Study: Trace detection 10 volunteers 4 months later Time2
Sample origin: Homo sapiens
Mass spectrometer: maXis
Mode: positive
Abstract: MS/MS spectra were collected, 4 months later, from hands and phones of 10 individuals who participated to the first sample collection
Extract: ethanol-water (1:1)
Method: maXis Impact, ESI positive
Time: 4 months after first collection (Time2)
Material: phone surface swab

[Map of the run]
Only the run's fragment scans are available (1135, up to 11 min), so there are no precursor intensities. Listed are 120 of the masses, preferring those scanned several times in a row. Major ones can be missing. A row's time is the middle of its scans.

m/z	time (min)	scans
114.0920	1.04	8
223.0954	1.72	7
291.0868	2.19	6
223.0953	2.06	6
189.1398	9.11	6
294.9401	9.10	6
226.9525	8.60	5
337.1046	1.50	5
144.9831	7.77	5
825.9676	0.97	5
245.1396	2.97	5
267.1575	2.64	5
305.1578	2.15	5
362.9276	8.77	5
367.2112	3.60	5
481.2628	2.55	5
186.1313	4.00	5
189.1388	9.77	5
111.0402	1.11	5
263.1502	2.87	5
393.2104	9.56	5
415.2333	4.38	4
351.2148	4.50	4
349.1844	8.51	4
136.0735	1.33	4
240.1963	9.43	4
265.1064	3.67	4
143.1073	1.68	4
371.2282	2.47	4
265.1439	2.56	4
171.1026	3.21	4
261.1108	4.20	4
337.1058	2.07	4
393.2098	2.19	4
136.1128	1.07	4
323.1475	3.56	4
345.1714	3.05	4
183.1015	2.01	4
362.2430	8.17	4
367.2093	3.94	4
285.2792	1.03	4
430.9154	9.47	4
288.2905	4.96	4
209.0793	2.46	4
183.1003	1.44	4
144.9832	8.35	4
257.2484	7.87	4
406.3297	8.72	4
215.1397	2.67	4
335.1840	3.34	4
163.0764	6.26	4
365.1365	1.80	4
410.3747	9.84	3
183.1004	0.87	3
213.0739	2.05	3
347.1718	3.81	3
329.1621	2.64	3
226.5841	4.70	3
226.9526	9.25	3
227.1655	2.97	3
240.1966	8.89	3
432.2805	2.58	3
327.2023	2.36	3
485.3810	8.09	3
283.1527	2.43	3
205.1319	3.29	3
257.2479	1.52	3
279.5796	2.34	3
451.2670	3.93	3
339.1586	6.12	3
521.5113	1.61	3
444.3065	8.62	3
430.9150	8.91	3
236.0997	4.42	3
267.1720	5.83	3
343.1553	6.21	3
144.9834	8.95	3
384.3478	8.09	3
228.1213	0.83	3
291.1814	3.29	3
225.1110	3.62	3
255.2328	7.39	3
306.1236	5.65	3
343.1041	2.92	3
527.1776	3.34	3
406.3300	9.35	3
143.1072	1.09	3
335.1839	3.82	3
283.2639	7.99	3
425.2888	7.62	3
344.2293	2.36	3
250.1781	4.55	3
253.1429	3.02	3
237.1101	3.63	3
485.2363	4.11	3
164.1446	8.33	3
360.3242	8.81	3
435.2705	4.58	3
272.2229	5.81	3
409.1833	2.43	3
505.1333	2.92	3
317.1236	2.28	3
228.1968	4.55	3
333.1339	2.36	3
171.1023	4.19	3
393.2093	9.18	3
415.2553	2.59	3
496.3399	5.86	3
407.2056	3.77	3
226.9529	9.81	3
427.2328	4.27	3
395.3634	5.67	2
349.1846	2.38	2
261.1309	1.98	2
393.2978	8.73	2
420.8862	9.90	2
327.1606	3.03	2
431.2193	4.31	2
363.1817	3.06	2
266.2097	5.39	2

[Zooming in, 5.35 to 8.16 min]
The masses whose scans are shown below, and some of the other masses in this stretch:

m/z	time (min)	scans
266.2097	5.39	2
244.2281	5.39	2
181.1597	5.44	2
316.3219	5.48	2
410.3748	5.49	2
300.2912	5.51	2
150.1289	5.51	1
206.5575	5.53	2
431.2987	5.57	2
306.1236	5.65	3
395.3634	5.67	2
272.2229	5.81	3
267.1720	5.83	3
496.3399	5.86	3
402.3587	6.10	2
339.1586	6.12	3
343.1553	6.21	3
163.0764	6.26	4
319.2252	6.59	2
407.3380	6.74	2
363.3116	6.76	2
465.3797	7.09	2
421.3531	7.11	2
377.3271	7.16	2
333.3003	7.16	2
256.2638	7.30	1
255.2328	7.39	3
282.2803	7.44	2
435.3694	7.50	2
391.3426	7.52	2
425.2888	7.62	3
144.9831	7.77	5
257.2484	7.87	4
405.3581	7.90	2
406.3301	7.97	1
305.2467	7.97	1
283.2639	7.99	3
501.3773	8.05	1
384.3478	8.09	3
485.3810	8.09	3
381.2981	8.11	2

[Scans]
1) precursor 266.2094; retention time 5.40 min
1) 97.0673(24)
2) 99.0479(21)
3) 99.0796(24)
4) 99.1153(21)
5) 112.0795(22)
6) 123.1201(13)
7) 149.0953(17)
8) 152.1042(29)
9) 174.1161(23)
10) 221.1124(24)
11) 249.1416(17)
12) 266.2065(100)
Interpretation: Tentative composition C14H29NNaO2+. Another ion of the same compound would help confirm this.

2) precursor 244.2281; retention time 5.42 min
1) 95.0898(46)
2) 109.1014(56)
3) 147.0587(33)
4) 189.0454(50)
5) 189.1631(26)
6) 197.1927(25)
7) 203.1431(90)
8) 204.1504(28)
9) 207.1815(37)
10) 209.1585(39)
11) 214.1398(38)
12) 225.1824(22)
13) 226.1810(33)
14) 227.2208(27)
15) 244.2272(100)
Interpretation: Tentative composition C14H30NO2+. This scan alone may not settle the call. Some main peaks are unassigned, so the spectrum may be mixed.

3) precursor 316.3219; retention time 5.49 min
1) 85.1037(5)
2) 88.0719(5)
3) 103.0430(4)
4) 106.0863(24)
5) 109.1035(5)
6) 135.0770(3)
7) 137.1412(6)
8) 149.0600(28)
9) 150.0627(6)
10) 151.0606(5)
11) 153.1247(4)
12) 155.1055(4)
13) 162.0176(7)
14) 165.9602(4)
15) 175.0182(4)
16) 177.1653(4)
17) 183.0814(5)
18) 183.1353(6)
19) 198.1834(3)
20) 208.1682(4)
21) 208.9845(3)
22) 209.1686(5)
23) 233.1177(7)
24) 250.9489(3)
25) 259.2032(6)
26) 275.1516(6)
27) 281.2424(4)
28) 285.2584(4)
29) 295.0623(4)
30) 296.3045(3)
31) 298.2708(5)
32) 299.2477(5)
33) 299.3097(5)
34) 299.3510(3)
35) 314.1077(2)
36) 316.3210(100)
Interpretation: Tentative composition C19H42NO2+. This scan alone may not settle the call.

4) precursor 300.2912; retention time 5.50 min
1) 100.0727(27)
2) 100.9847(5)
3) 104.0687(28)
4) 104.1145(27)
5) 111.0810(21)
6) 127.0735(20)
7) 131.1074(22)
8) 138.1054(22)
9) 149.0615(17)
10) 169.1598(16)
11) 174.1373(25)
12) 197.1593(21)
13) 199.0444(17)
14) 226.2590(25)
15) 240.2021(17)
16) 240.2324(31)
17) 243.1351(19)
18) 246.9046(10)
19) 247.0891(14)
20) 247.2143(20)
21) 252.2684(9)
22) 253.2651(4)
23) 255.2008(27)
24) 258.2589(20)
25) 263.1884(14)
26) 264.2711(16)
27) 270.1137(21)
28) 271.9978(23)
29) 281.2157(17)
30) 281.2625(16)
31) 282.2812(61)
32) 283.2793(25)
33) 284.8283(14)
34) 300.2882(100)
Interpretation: Tentative composition C18H38NO2+.

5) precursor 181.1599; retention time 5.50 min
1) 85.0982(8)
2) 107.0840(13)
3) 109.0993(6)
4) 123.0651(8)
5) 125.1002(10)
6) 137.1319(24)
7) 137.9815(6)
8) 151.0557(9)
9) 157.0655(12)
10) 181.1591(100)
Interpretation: Tentative composition C12H21O+.

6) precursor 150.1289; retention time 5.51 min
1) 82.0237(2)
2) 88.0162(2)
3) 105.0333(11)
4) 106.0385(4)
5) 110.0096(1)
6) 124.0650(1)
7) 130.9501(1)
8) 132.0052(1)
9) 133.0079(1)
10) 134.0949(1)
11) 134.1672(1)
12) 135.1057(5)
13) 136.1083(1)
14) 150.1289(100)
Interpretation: Tentative composition C10H16N+.

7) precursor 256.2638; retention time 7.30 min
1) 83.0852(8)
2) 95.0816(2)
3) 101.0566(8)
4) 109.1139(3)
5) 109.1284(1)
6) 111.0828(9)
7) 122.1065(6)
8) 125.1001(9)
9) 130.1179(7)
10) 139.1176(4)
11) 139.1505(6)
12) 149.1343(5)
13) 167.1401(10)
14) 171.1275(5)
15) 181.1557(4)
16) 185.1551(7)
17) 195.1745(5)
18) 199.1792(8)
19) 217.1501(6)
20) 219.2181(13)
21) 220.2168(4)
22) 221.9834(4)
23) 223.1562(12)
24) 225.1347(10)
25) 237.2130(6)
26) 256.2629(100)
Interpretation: Tentative composition C16H34NO+. This scan alone may not settle the call.

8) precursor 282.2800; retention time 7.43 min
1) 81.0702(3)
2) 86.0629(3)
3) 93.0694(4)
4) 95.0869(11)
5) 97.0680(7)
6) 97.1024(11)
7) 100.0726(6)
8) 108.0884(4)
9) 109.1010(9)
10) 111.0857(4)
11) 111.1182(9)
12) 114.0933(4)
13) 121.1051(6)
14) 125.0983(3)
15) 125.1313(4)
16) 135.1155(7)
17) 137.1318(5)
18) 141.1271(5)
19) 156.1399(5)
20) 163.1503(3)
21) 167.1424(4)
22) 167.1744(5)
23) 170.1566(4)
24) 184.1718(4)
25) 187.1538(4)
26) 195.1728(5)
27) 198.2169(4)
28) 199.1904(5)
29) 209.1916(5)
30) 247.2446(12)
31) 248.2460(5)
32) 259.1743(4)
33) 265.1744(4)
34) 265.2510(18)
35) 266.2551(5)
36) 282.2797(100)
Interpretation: A weak lead: FA 18:1 amide, C18H35NO, [M+H]+.
Peak formulas, by exact mass: m/z 81.0702 C6H9+ | m/z 93.0694 C7H9+ | m/z 95.0869 C7H11+ | m/z 97.1024 C7H13+ | m/z 109.1010 C8H13+ | m/z 111.1182 C8H15+ | m/z 125.1313 C9H17+ | m/z 135.1155 C10H15+ | m/z 137.1318 C10H17+ | m/z 141.1271 C9H17O+ | m/z 156.1399 C9H18NO+ | m/z 167.1424 C11H19O+ | m/z 195.1728 C13H23O+ | m/z 209.1916 C14H25O+ | m/z 247.2446 C18H31+ | m/z 265.2510 C18H33O+ | m/z 282.2797 C18H36NO+ (precursor)

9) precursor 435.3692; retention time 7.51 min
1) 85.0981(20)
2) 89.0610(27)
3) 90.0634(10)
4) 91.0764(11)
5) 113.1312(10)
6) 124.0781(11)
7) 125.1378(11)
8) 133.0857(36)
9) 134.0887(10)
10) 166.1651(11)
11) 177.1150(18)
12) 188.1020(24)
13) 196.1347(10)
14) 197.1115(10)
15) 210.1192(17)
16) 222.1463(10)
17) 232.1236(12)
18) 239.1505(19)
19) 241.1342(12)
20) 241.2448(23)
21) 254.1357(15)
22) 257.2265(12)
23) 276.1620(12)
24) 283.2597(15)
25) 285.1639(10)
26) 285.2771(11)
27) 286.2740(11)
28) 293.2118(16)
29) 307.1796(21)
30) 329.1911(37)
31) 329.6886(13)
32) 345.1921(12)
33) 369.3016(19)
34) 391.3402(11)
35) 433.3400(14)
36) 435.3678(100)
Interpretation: Tentative composition C24H51O6+.

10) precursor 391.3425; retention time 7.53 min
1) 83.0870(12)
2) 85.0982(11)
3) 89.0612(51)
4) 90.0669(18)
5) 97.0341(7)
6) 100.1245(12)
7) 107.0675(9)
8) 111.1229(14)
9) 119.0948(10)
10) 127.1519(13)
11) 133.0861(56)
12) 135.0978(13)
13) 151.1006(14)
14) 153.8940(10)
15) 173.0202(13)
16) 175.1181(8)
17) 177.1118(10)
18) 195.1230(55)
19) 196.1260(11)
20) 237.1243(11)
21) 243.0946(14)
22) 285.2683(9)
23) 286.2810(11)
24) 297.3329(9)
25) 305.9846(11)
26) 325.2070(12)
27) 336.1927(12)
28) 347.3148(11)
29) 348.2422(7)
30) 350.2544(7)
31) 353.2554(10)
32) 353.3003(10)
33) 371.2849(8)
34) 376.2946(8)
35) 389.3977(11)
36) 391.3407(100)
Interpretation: Tentative composition C22H47O5+.

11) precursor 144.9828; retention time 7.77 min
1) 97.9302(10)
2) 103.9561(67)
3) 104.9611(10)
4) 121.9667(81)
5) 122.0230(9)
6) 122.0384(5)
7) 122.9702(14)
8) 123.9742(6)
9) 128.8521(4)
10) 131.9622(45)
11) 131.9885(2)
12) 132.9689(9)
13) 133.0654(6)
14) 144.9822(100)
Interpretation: Likely inorganic or metal-containing ion.

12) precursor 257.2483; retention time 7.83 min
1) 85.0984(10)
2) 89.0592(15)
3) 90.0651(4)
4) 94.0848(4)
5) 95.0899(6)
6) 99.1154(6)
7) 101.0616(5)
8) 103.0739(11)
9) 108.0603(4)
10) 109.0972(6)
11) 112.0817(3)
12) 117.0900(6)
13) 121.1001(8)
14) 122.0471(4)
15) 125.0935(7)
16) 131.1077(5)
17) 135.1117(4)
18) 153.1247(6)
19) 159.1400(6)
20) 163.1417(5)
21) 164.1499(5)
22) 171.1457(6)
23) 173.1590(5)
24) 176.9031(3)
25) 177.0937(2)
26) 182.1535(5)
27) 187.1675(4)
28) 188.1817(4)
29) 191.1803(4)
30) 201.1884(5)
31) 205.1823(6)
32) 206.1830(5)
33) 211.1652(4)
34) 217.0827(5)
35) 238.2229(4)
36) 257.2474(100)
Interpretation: Ion formula C16H33O2+; adduct and structure open.

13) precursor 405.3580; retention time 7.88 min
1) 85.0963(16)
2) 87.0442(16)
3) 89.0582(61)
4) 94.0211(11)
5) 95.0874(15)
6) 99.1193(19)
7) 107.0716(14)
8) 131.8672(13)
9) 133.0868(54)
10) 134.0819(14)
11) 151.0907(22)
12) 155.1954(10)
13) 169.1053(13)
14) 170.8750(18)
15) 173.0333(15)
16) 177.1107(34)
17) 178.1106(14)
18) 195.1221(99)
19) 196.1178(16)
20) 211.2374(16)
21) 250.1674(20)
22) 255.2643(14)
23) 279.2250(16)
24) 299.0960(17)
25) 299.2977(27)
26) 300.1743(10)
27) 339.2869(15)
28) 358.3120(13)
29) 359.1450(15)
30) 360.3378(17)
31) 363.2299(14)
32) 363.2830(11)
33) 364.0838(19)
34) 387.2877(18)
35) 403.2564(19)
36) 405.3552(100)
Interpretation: C23H49O5+; most likely C23H48O5 as [M+H]+. No structure assigned.

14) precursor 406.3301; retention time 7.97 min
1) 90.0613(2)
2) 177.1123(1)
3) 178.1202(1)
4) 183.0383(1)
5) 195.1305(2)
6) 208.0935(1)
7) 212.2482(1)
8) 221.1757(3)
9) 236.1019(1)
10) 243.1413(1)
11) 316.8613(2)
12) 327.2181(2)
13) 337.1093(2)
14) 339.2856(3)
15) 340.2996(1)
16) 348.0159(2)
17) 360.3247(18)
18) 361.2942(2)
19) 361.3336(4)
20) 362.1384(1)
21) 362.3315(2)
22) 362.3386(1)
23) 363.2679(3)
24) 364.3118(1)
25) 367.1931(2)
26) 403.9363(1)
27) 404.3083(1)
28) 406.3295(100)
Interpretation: Tentative composition C25H44NO3+. This scan alone may not settle the call.
Chance of each structure for C25H43NO3 [M+H]+: 2-amino-3-(4-hexadecoxyphenyl)propanoic acid, CCCCCCCCCCCCCCCCOc1ccc(CC(N)C(=O)O)cc1 0.11 | 2-(hexadecylamino)-3-(4-hydroxyphenyl)propanoic acid, CCCCCCCCCCCCCCCCNC(Cc1ccc(O)cc1)C(=O)O 0.07 | none of these 0.82
Peak formulas, by exact mass: m/z 339.2856 C21H39O3+ | m/z 340.2996 C24H38N+ | m/z 360.3247 C24H42NO+ | m/z 406.3295 C25H44NO3+ (precursor)

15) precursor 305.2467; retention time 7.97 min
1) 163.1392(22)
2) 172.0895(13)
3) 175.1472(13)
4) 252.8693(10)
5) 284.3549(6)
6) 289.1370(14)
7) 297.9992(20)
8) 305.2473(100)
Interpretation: Ion formula C18H34NaO2+; adduct and structure open. Another ion of the same compound would help confirm this.

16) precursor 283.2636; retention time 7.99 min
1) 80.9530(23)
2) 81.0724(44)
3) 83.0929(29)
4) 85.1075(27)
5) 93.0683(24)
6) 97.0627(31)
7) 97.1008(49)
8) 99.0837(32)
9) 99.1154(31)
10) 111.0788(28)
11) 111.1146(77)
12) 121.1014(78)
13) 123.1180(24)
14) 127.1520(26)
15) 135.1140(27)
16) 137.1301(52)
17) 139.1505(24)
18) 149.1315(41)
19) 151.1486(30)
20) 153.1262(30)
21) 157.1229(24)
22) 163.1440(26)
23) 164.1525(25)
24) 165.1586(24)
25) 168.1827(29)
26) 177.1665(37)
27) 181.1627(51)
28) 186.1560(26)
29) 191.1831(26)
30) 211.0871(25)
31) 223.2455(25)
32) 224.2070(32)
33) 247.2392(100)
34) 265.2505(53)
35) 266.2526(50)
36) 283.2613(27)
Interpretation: Ion formula C18H35O2+; adduct and structure open. Some main peaks are unassigned, so the spectrum may be mixed.

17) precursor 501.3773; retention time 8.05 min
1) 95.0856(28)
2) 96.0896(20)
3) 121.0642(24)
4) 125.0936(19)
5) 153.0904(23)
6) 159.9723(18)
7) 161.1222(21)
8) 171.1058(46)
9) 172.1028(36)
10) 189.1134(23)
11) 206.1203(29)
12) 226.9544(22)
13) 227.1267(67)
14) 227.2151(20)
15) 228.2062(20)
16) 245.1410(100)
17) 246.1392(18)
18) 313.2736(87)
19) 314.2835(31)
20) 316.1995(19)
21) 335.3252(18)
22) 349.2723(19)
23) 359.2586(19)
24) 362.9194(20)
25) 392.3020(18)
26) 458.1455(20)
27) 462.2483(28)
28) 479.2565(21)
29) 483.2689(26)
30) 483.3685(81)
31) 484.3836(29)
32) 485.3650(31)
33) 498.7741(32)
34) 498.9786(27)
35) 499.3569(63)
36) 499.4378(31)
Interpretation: Ion formula C28H53O7+; adduct and structure open. This scan alone may not settle the call. Some main peaks are unassigned, so the spectrum may be mixed.

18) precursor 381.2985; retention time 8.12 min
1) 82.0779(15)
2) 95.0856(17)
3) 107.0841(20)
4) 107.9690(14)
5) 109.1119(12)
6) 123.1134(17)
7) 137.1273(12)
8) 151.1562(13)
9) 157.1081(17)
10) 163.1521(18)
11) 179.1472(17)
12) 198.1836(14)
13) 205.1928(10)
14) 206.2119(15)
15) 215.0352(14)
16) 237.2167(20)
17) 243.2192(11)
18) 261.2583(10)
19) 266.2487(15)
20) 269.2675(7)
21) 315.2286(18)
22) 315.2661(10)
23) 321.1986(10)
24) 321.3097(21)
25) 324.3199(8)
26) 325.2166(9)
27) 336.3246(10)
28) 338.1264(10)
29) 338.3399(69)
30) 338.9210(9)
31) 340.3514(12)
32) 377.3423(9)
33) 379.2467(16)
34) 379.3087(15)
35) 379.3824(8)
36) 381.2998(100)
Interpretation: Tentative composition C21H42NaO4+. Another ion of the same compound would help confirm this. Some main peaks are unassigned, so the spectrum may be mixed.

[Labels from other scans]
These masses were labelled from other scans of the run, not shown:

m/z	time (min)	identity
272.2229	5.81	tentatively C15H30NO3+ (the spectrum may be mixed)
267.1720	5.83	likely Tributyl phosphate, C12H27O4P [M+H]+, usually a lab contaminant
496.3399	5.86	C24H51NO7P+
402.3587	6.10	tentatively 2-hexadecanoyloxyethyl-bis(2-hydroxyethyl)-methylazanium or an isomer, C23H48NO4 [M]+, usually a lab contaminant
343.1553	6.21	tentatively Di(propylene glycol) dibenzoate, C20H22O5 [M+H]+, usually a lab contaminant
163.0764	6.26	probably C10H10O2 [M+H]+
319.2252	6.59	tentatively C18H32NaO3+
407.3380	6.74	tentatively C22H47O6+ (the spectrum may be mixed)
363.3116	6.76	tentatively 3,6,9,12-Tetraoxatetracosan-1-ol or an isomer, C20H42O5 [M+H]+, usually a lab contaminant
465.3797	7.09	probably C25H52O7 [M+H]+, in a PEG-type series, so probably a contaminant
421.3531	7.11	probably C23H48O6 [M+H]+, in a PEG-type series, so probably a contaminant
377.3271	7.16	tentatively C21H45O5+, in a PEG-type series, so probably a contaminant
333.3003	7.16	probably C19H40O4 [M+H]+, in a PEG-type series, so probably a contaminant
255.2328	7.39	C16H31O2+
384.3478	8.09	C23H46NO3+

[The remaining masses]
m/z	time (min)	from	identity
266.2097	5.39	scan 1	tentatively C14H29NNaO2+
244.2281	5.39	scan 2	tentatively C14H30NO2+ (the spectrum may be mixed)
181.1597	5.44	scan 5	tentatively C12H21O+
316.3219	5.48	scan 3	tentatively C19H42NO2+
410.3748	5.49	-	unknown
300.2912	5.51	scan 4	tentatively C18H38NO2+
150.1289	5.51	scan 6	tentatively C10H16N+
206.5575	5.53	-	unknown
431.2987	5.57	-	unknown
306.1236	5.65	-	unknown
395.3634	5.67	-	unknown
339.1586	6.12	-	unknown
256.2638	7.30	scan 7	tentatively C16H34NO+
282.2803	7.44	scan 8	tentatively FA 18:1 amide, C18H35NO [M+H]+, usually a lab contaminant
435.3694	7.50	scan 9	tentatively C24H51O6+
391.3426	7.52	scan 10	tentatively C22H47O5+
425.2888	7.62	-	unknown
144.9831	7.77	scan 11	probably an inorganic or metal-containing ion
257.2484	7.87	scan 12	probably C16H33O2+
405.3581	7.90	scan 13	probably C23H48O5 [M+H]+
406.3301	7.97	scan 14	tentatively C25H44NO3+
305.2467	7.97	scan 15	probably C18H34NaO2+
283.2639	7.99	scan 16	probably C18H35O2+ (the spectrum may be mixed)
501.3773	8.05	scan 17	probably C28H53O7+ (the spectrum may be mixed)
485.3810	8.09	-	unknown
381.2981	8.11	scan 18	tentatively C21H42NaO4+ (the spectrum may be mixed)